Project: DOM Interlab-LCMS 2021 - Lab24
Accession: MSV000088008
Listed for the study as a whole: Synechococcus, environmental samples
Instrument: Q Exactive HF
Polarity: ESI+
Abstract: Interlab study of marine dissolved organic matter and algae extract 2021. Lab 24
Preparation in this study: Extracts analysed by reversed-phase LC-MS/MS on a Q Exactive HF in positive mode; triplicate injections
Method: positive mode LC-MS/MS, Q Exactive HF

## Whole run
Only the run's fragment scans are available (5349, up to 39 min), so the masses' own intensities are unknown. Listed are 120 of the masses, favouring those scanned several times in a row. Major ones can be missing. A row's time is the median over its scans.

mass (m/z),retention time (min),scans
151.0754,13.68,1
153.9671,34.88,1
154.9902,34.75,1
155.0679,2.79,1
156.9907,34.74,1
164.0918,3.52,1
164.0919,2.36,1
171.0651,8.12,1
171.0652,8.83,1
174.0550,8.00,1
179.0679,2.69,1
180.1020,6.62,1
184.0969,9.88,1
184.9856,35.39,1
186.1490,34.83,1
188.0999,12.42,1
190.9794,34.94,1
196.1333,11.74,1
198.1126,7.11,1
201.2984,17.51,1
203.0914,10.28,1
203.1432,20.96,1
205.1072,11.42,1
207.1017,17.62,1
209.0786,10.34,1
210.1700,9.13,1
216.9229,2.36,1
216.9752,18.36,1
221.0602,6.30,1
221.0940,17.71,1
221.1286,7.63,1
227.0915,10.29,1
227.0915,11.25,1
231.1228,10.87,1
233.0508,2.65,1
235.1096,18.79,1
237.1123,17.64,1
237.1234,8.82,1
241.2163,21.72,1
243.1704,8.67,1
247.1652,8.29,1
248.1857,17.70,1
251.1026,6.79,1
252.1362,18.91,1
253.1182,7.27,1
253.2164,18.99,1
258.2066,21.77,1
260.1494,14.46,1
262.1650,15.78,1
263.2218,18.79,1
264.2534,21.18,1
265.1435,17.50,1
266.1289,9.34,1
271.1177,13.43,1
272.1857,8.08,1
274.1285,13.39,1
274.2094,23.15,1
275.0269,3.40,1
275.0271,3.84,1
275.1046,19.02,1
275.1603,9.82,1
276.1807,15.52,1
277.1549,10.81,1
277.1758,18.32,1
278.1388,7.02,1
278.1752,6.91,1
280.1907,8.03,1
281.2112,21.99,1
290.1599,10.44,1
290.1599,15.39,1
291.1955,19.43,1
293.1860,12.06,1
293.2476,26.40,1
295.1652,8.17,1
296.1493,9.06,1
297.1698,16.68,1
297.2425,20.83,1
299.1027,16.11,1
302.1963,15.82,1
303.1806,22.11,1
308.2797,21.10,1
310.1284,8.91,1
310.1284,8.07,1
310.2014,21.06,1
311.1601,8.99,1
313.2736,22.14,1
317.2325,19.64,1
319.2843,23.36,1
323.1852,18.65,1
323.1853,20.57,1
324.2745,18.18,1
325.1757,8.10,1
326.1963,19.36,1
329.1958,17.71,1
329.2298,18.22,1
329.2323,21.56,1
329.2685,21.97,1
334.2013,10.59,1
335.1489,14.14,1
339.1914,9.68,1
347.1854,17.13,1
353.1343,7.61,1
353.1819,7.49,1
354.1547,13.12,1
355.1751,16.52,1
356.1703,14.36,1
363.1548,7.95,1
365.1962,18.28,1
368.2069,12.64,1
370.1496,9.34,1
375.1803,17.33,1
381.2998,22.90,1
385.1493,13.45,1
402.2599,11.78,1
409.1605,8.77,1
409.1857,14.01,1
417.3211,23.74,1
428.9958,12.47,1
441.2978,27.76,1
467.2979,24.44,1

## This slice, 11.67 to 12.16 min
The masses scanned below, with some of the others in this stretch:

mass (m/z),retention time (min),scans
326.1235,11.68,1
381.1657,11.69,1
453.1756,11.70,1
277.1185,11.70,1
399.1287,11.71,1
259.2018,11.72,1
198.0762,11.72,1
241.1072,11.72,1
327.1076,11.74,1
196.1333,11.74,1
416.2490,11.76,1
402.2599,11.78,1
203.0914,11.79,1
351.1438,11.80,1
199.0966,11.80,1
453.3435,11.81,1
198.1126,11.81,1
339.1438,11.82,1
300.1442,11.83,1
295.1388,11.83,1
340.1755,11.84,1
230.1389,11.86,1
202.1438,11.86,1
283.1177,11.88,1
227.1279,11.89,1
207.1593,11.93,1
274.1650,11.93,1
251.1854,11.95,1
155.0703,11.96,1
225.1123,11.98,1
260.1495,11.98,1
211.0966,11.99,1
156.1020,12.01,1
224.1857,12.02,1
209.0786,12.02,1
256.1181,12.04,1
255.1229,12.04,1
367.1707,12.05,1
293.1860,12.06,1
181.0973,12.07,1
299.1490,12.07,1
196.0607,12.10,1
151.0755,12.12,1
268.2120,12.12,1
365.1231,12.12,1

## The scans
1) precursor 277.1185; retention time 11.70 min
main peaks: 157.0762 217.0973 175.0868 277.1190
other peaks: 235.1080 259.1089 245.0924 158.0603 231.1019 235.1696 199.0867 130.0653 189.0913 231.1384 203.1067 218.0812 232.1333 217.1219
Composition C14H17N2O4+; not identified further. Estimated probability 1.00.
Fragment ions:
  m/z 130.0653 C9H8N+
  m/z 157.0762 C10H9N2+
  m/z 158.0603 C10H8NO+
  m/z 175.0868 C10H11N2O+
  m/z 189.0913 C12H13O2+
  m/z 199.0867 C12H11N2O+
  m/z 203.1067 C13H15O2+
  m/z 217.0973 C12H13N2O2+
  m/z 218.0812 C12H12NO3+
  m/z 235.1080 C12H15N2O3+
  m/z 245.0924 C13H13N2O3+
  m/z 259.1089 C14H15N2O3+
  m/z 277.1190 precursor

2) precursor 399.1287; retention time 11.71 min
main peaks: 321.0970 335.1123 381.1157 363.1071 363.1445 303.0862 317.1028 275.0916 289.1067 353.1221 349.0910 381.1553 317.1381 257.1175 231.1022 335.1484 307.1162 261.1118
Ion C18H23O10+, likely [M+H]+ of C18H22O10; structure open. Estimated probability 0.94.
Fragment ions:
  m/z 231.1022 C14H15O3+
  m/z 257.1175 C16H17O3+
  m/z 261.1118 C15H17O4+
  m/z 275.0916 C15H15O5+
  m/z 289.1067 C16H17O5+
  m/z 303.0862 C16H15O6+
  m/z 317.1028 C17H17O6+
  m/z 321.0970 C16H17O7+
  m/z 335.1123 C17H19O7+
  m/z 363.1071 C18H19O8+

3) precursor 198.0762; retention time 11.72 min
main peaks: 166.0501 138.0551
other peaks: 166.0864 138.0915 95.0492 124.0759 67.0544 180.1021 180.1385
Ion C9H12NO4+, likely [M+H]+ of C9H11NO4; structure open. Estimated probability 0.90.
Fragment ions:
  m/z 138.0551 C7H8NO2+
  m/z 166.0501 C8H8NO3+

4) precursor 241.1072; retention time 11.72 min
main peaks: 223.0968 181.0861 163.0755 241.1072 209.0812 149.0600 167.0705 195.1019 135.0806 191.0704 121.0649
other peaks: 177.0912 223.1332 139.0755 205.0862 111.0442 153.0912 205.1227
Ion C12H17O5+, likely [M+H]+ of C12H16O5; structure open. Estimated probability 0.87.
Fragment ions:
  m/z 111.0442 C6H7O2+
  m/z 121.0649 C8H9O+
  m/z 135.0806 C9H11O+
  m/z 139.0755 C8H11O2+
  m/z 149.0600 C9H9O2+
  m/z 153.0912 C9H13O2+
  m/z 163.0755 C10H11O2+
  m/z 167.0705 C9H11O3+
  m/z 177.0912 C11H13O2+
  m/z 181.0861 C10H13O3+
  m/z 191.0704 C11H11O3+
  m/z 195.1019 C11H15O3+
  m/z 205.0862 C12H13O3+
  m/z 209.0812 C11H13O4+
  m/z 223.0968 C12H15O4+
  m/z 241.1072 precursor

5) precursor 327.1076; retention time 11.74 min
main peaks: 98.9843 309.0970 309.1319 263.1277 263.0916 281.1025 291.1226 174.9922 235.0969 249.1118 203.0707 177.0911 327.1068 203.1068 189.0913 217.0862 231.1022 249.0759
Ion C15H19O8+, likely [M+H]+ of C15H18O8; structure open. Estimated probability 0.74.
Fragment ions:
  m/z 177.0911 C11H13O2+
  m/z 189.0913 C12H13O2+
  m/z 203.0707 C12H11O3+
  m/z 203.1068 C13H15O2+
  m/z 217.0862 C13H13O3+
  m/z 231.1022 C14H15O3+
  m/z 235.0969 C13H15O4+
  m/z 249.0759 C13H13O5+
  m/z 249.1118 C14H17O4+
  m/z 263.0916 C14H15O5+
  m/z 281.1025 C14H17O6+
  m/z 309.0970 C15H17O7+
  m/z 327.1068 precursor

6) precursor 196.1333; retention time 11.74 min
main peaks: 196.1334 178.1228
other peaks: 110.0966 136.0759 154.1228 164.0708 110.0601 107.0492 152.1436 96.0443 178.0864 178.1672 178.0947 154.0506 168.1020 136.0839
Composition C11H18NO2+; not identified further. Estimated probability 0.97.
Fragment ions:
  m/z 107.0492 C7H7O+
  m/z 110.0601 C6H8NO+
  m/z 110.0966 C7H12N+
  m/z 136.0759 C8H10NO+
  m/z 154.1228 C9H16NO+
  m/z 178.1228 C11H16NO+
  m/z 196.1334 precursor

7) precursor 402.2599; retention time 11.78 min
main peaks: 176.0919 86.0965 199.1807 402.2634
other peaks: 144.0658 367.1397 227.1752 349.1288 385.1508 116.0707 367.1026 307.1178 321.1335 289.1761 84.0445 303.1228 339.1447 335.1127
Ion C19H36N3O6+, likely [M+H]+ of C19H35N3O6; structure open. Estimated probability 0.93. Class: Polypeptides.
Fragment ions:
  m/z 84.0445 C4H6NO+
  m/z 86.0965 C5H12N+
  m/z 116.0707 C5H10NO2+
  m/z 144.0658 C6H10NO3+
  m/z 176.0919 C7H14NO4+
  m/z 199.1807 C11H23N2O+
  m/z 227.1752 C12H23N2O2+
  m/z 289.1761 C13H25N2O5+
  m/z 402.2634 precursor

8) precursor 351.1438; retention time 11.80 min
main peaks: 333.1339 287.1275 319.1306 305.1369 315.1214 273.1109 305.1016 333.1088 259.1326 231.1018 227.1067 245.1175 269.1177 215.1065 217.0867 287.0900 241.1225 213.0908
Ion C18H23O7+, likely [M+H]+ of C18H22O7; structure open. Estimated probability 0.96.
Fragment ions:
  m/z 213.0908 C14H13O2+
  m/z 215.1065 C14H15O2+
  m/z 217.0867 C13H13O3+
  m/z 227.1067 C15H15O2+
  m/z 231.1018 C14H15O3+
  m/z 241.1225 C16H17O2+
  m/z 245.1175 C15H17O3+
  m/z 259.1326 C16H19O3+
  m/z 269.1177 C17H17O3+
  m/z 287.1275 C17H19O4+
  m/z 305.1016 C16H17O6+
  m/z 333.1339 C18H21O6+

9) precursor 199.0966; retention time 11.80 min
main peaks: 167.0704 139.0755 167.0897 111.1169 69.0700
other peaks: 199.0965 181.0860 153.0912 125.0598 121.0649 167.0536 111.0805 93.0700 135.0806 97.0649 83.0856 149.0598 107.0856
Ion C10H15O4+, likely [M+H]+ of C10H14O4; structure open. Estimated probability 0.86.
Fragment ions:
  m/z 69.0700 C5H9+
  m/z 83.0856 C6H11+
  m/z 93.0700 C7H9+
  m/z 97.0649 C6H9O+
  m/z 107.0856 C8H11+
  m/z 111.0805 C7H11O+
  m/z 111.1169 C8H15+
  m/z 121.0649 C8H9O+
  m/z 125.0598 C7H9O2+
  m/z 135.0806 C9H11O+
  m/z 139.0755 C8H11O2+
  m/z 149.0598 C9H9O2+
  m/z 153.0912 C9H13O2+
  m/z 167.0704 C9H11O3+
  m/z 181.0860 C10H13O3+
  m/z 199.0965 precursor

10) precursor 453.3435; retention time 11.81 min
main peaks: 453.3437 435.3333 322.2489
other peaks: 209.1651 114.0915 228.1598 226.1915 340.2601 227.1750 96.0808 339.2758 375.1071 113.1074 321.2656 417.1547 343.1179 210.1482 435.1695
Composition C24H45N4O4+; not identified further. Estimated probability 0.98.
Fragment ions:
  m/z 96.0808 C6H10N+
  m/z 114.0915 C6H12NO+
  m/z 209.1651 C12H21N2O+
  m/z 226.1915 C12H24N3O+
  m/z 227.1750 C12H23N2O2+
  m/z 228.1598 C12H22NO3+
  m/z 322.2489 C18H32N3O2+
  m/z 339.2758 C18H35N4O2+
  m/z 340.2601 C18H34N3O3+
  m/z 435.3333 C24H43N4O3+
  m/z 453.3437 precursor

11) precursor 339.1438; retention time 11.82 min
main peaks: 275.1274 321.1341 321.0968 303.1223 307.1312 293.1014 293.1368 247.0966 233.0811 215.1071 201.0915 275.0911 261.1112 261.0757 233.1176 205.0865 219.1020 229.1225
Ion C17H23O7+, likely [M+H]+ of C17H22O7; structure open. Estimated probability 0.92.
Fragment ions:
  m/z 201.0915 C13H13O2+
  m/z 205.0865 C12H13O3+
  m/z 215.1071 C14H15O2+
  m/z 219.1020 C13H15O3+
  m/z 229.1225 C15H17O2+
  m/z 233.0811 C13H13O4+
  m/z 233.1176 C14H17O3+
  m/z 247.0966 C14H15O4+
  m/z 261.0757 C14H13O5+
  m/z 275.0911 C15H15O5+
  m/z 275.1274 C16H19O4+
  m/z 293.1014 C15H17O6+
  m/z 303.1223 C17H19O5+
  m/z 321.1341 C17H21O6+

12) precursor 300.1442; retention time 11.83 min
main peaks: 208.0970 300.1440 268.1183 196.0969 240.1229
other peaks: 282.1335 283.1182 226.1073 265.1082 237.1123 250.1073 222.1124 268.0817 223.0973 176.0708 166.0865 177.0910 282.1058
Composition C14H22NO6+; not identified further. Estimated probability 1.00.
Fragment ions:
  m/z 166.0865 C9H12NO2+
  m/z 177.0910 C11H13O2+
  m/z 196.0969 C10H14NO3+
  m/z 208.0970 C11H14NO3+
  m/z 222.1124 C12H16NO3+
  m/z 223.0973 C12H15O4+
  m/z 226.1073 C11H16NO4+
  m/z 237.1123 C13H17O4+
  m/z 240.1229 C12H18NO4+
  m/z 250.1073 C13H16NO4+
  m/z 265.1082 C14H17O5+
  m/z 268.1183 C13H18NO5+
  m/z 282.1335 C14H20NO5+
  m/z 283.1182 C14H19O6+
  m/z 300.1440 precursor

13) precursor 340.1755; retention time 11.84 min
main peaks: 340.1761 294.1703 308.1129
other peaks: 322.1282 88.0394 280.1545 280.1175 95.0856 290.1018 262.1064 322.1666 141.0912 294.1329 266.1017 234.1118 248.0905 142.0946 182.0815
Composition C17H26NO6+; not identified further. Estimated probability 0.98.
Fragment ions:
  m/z 88.0394 C3H6NO2+
  m/z 95.0856 C7H11+
  m/z 141.0912 C8H13O2+
  m/z 182.0815 C9H12NO3+
  m/z 234.1118 C13H16NO3+
  m/z 266.1017 C13H16NO5+
  m/z 280.1175 C14H18NO5+
  m/z 280.1545 C15H22NO4+
  m/z 294.1703 C16H24NO4+
  m/z 340.1761 precursor

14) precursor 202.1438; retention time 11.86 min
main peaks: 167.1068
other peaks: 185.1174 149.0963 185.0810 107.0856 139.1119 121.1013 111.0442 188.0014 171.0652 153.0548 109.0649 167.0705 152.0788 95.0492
Level 3: related to the [M+NH4]+ ion of gamma-Decalactone, CCCCCCC1CCC(=O)O1, with +O -H2 (+13.9793 Da). (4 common, 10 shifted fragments) Formula C10H16O3, [M+NH4]+. The scaffold is a hypothesis.
Fragment ions:
  m/z 95.0492 C6H7O+
  m/z 107.0856 C8H11+
  m/z 109.0649 C7H9O+
  m/z 111.0442 C6H7O2+
  m/z 149.0963 C10H13O+
  m/z 167.1068 C10H15O2+
  m/z 185.1174 C10H17O3+

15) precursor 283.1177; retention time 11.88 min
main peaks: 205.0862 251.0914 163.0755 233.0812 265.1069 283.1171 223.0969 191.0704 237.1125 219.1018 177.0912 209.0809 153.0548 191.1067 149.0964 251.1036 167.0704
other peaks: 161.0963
Composition C14H19O6+; not identified further. Estimated probability 1.00.
Fragment ions:
  m/z 149.0964 C10H13O+
  m/z 153.0548 C8H9O3+
  m/z 161.0963 C11H13O+
  m/z 163.0755 C10H11O2+
  m/z 167.0704 C9H11O3+
  m/z 177.0912 C11H13O2+
  m/z 191.0704 C11H11O3+
  m/z 191.1067 C12H15O2+
  m/z 205.0862 C12H13O3+
  m/z 209.0809 C11H13O4+
  m/z 219.1018 C13H15O3+
  m/z 223.0969 C12H15O4+
  m/z 233.0812 C13H13O4+
  m/z 237.1125 C13H17O4+
  m/z 251.0914 C13H15O5+
  m/z 265.1069 C14H17O5+
  m/z 283.1171 precursor

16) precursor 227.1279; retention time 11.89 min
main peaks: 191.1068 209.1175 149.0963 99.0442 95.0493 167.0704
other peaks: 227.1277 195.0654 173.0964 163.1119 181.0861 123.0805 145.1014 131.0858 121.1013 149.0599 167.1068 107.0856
Ion C12H19O4+, likely [M+H]+ of C12H18O4; structure open. Estimated probability 0.93.
Fragment ions:
  m/z 95.0493 C6H7O+
  m/z 99.0442 C5H7O2+
  m/z 107.0856 C8H11+
  m/z 121.1013 C9H13+
  m/z 123.0805 C8H11O+
  m/z 131.0858 C10H11+
  m/z 145.1014 C11H13+
  m/z 149.0599 C9H9O2+
  m/z 149.0963 C10H13O+
  m/z 163.1119 C11H15O+
  m/z 167.0704 C9H11O3+
  m/z 167.1068 C10H15O2+
  m/z 173.0964 C12H13O+
  m/z 181.0861 C10H13O3+
  m/z 191.1068 C12H15O2+
  m/z 209.1175 C12H17O3+
  m/z 227.1277 precursor

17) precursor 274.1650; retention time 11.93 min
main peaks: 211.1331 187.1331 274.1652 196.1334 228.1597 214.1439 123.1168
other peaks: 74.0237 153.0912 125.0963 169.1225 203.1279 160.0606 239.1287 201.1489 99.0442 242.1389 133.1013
Ion C13H24NO5+, likely [M+H]+ of C13H23NO5; structure open. Estimated probability 0.94.
Fragment ions:
  m/z 74.0237 C2H4NO2+
  m/z 99.0442 C5H7O2+
  m/z 123.1168 C9H15+
  m/z 125.0963 C8H13O+
  m/z 133.1013 C10H13+
  m/z 153.0912 C9H13O2+
  m/z 160.0606 C6H10NO4+
  m/z 169.1225 C10H17O2+
  m/z 187.1331 C10H19O3+
  m/z 196.1334 C11H18NO2+
  m/z 201.1489 C11H21O3+
  m/z 203.1279 C10H19O4+
  m/z 211.1331 C12H19O3+
  m/z 214.1439 C11H20NO3+
  m/z 228.1597 C12H22NO3+
  m/z 239.1287 C13H19O4+
  m/z 242.1389 C12H20NO4+
  m/z 274.1652 precursor

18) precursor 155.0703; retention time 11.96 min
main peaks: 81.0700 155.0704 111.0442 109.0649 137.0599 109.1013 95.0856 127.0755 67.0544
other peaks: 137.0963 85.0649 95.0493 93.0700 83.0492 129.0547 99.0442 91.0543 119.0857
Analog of 2-(hydroxymethyl)benzoic acid (O=C(O)c1ccccc1CO); mass difference +2.0157, +H2. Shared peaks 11, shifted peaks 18. Likely C8H10O3, observed as [M+H]+. Most simply two more hydrogens (a reduced form), position undetermined. The link is tentative.
Fragment ions:
  m/z 67.0544 C5H7+
  m/z 81.0700 C6H9+
  m/z 83.0492 C5H7O+
  m/z 85.0649 C5H9O+
  m/z 91.0543 C7H7+
  m/z 93.0700 C7H9+
  m/z 95.0493 C6H7O+
  m/z 99.0442 C5H7O2+
  m/z 109.0649 C7H9O+
  m/z 111.0442 C6H7O2+
  m/z 127.0755 C7H11O2+
  m/z 137.0599 C8H9O2+
  m/z 155.0704 precursor

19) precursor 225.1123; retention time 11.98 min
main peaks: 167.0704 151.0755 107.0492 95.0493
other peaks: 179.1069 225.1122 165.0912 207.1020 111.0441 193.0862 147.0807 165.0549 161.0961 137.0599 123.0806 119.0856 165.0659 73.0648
Composition C12H17O4+; not identified further. Estimated probability 1.00.
Fragment ions:
  m/z 95.0493 C6H7O+
  m/z 107.0492 C7H7O+
  m/z 111.0441 C6H7O2+
  m/z 119.0856 C9H11+
  m/z 123.0806 C8H11O+
  m/z 137.0599 C8H9O2+
  m/z 147.0807 C10H11O+
  m/z 151.0755 C9H11O2+
  m/z 161.0961 C11H13O+
  m/z 165.0549 C9H9O3+
  m/z 165.0912 C10H13O2+
  m/z 167.0704 C9H11O3+
  m/z 179.1069 C11H15O2+
  m/z 193.0862 C11H13O3+
  m/z 207.1020 C12H15O3+
  m/z 225.1122 precursor

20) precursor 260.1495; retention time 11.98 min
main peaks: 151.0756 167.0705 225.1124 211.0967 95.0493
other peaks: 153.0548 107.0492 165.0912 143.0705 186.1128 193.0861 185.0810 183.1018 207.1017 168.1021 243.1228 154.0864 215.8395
Ion C12H22NO5+, likely [M+NH4]+ of C12H18O5; structure open. Estimated probability 0.98.
Fragment ions:
  m/z 95.0493 C6H7O+
  m/z 107.0492 C7H7O+
  m/z 143.0705 C7H11O3+
  m/z 151.0756 C9H11O2+
  m/z 165.0912 C10H13O2+
  m/z 167.0705 C9H11O3+
  m/z 183.1018 C10H15O3+
  m/z 185.0810 C9H13O4+
  m/z 186.1128 C9H16NO3+
  m/z 193.0861 C11H13O3+
  m/z 211.0967 C11H15O4+
  m/z 225.1124 C12H17O4+

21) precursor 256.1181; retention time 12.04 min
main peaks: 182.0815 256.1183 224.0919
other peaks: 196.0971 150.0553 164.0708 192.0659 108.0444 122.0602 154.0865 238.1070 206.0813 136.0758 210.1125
Composition C12H18NO5+; not identified further. Estimated probability 1.00.
Fragment ions:
  m/z 108.0444 C6H6NO+
  m/z 122.0602 C7H8NO+
  m/z 150.0553 C8H8NO2+
  m/z 154.0865 C8H12NO2+
  m/z 164.0708 C9H10NO2+
  m/z 182.0815 C9H12NO3+
  m/z 192.0659 C10H10NO3+
  m/z 196.0971 C10H14NO3+
  m/z 224.0919 C11H14NO4+
  m/z 238.1070 C12H16NO4+
  m/z 256.1183 precursor

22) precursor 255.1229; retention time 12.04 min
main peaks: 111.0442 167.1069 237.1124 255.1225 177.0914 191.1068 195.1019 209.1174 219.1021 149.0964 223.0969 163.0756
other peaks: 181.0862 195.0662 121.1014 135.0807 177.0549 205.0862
Ion C13H19O5+, likely [M+H]+ of C13H18O5; structure open. Estimated probability 0.87.
Fragment ions:
  m/z 111.0442 C6H7O2+
  m/z 121.1014 C9H13+
  m/z 135.0807 C9H11O+
  m/z 149.0964 C10H13O+
  m/z 163.0756 C10H11O2+
  m/z 167.1069 C10H15O2+
  m/z 177.0549 C10H9O3+
  m/z 177.0914 C11H13O2+
  m/z 181.0862 C10H13O3+
  m/z 191.1068 C12H15O2+
  m/z 195.0662 C10H11O4+
  m/z 195.1019 C11H15O3+
  m/z 205.0862 C12H13O3+
  m/z 209.1174 C12H17O3+
  m/z 219.1021 C13H15O3+
  m/z 223.0969 C12H15O4+
  m/z 237.1124 C13H17O4+
  m/z 255.1225 precursor
Ranked candidates for C13H18O5 [M+H]+:
  CC(=O)C(CC(=O)O)C1=C(O)CC(C)(C)CC1=O, p=12%
  other, p=88%

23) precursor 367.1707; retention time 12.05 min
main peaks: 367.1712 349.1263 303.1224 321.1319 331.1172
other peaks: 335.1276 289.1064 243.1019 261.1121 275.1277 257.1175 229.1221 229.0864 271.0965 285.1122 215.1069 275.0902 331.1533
Probably not a sample metabolite as such: calcium adduct ion, CaC14H33NO5S+. Estimated probability 0.55.

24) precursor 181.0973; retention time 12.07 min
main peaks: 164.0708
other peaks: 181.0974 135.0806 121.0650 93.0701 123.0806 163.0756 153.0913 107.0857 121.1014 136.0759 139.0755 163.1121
Composition C9H13N2O2+; not identified further. Estimated probability 1.00.
Fragment ions:
  m/z 121.0650 C8H9O+
  m/z 164.0708 C9H10NO2+
  m/z 181.0974 precursor

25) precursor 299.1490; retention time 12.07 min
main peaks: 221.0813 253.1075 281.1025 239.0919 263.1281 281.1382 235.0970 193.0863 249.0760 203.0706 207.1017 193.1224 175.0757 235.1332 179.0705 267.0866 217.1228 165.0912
Ion C15H23O6+, likely [M+H]+ of C15H22O6; structure open. Estimated probability 0.91.
Fragment ions:
  m/z 165.0912 C10H13O2+
  m/z 179.0705 C10H11O3+
  m/z 193.0863 C11H13O3+
  m/z 193.1224 C12H17O2+
  m/z 203.0706 C12H11O3+
  m/z 207.1017 C12H15O3+
  m/z 217.1228 C14H17O2+
  m/z 221.0813 C12H13O4+
  m/z 235.0970 C13H15O4+
  m/z 235.1332 C14H19O3+
  m/z 239.0919 C12H15O5+
  m/z 253.1075 C13H17O5+
  m/z 263.1281 C15H19O4+
  m/z 281.1382 C15H21O5+

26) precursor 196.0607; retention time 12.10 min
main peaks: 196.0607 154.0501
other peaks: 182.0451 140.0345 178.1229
Ion C9H10NO4+, likely [M+H]+ of C9H9NO4; structure open. Estimated probability 0.98. Class: Pyridines and derivatives.
Fragment ions:
  m/z 154.0501 C7H8NO3+
  m/z 182.0451 C8H8NO4+
  m/z 196.0607 precursor
Ranked candidates for C9H9NO4 [M+H]+:
  COC(=O)c1cccc(C(=O)OC)n1, p=40%
  dimethyl pyridine-2,5-dicarboxylate, COC(=O)c1ccc(C(=O)OC)nc1, p=4%
  other, p=56%

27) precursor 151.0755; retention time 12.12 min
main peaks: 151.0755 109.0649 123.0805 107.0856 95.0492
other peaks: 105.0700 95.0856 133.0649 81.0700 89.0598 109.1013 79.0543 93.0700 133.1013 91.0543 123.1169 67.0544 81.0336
Composition C9H11O2+; not identified further. Estimated probability 1.00.
Fragment ions:
  m/z 67.0544 C5H7+
  m/z 79.0543 C6H7+
  m/z 81.0336 C5H5O+
  m/z 81.0700 C6H9+
  m/z 91.0543 C7H7+
  m/z 93.0700 C7H9+
  m/z 95.0492 C6H7O+
  m/z 95.0856 C7H11+
  m/z 105.0700 C8H9+
  m/z 107.0856 C8H11+
  m/z 109.0649 C7H9O+
  m/z 123.0805 C8H11O+
  m/z 133.0649 C9H9O+
  m/z 151.0755 precursor

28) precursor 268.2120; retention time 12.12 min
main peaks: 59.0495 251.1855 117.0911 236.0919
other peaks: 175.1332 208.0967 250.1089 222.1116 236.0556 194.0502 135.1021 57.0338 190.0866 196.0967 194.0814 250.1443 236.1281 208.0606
Ion C12H30NO5+, likely [M+NH4]+ of C12H26O5; structure open. Estimated probability 0.98. Class: Organooxygen compounds.
Fragment ions:
  m/z 57.0338 C3H5O+
  m/z 59.0495 C3H7O+
  m/z 117.0911 C6H13O2+
  m/z 135.1021 C6H15O3+
  m/z 175.1332 C9H19O3+
  m/z 251.1855 C12H27O5+
Ranked candidates for C12H26O5 [M+NH4]+:
  3-[3-[3-(3-hydroxypropoxy)propoxy]propoxy]propan-1-ol, OCCCOCCCOCCCOCCCO, p=9%
  Tetrapropylene glycol, CC(O)COC(C)COC(C)COC(C)CO, p=4%
  other, p=87%

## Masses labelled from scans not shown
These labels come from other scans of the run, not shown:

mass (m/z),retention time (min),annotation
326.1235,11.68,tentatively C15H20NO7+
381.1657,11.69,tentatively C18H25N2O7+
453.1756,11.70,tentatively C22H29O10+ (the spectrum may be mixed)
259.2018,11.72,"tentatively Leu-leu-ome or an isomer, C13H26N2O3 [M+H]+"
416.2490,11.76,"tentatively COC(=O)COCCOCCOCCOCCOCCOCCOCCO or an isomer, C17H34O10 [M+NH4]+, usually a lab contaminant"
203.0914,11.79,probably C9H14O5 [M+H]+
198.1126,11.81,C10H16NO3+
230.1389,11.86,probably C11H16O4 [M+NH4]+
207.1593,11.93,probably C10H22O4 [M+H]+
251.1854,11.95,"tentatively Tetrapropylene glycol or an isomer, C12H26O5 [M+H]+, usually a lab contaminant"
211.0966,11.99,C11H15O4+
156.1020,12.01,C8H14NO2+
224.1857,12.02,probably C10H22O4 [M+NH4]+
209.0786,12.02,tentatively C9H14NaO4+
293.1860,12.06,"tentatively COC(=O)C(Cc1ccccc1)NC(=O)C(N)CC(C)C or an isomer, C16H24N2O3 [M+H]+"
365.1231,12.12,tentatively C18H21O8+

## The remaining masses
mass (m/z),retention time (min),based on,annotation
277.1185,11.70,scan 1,C14H17N2O4+
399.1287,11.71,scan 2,probably C18H22O10 [M+H]+
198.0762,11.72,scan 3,probably C9H11NO4 [M+H]+
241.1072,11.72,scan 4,probably C12H16O5 [M+H]+
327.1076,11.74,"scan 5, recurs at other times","probably C15H18O8 [M+H]+ (perhaps background, or a peak's tail)"
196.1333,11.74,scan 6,C11H18NO2+
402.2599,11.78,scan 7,probably C19H35N3O6 [M+H]+
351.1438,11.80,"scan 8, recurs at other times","probably C18H22O7 [M+H]+ (perhaps background, or a peak's tail)"
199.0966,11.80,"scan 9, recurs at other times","probably C10H14O4 [M+H]+ (perhaps background, or a peak's tail)"
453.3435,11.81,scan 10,C24H45N4O4+
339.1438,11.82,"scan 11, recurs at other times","probably C17H22O7 [M+H]+ (perhaps background, or a peak's tail)"
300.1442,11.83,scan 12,C14H22NO6+
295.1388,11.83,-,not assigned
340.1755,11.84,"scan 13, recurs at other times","C17H26NO6+ (perhaps background, or a peak's tail)"
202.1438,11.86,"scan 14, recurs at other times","probably C10H16O3 [M+NH4]+ (perhaps background, or a peak's tail)"
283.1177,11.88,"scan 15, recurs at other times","C14H19O6+ (perhaps background, or a peak's tail)"
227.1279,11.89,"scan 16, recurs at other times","probably C12H18O4 [M+H]+ (perhaps background, or a peak's tail)"
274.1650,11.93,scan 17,probably C13H23NO5 [M+H]+
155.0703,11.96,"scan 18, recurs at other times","probably C8H10O3 [M+H]+ (perhaps background, or a peak's tail)"
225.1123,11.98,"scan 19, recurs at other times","C12H17O4+ (perhaps background, or a peak's tail)"
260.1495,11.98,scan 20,probably C12H18O5 [M+NH4]+
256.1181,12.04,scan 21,C12H18NO5+
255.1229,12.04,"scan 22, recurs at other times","probably C13H18O5 [M+H]+ (perhaps background, or a peak's tail)"
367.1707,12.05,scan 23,probably a calcium adduct ion
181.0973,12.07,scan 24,C9H13N2O2+
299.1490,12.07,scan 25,probably C15H22O6 [M+H]+
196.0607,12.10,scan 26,probably C9H9NO4 [M+H]+
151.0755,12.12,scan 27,C9H11O2+
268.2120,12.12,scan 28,probably C12H26O5 [M+NH4]+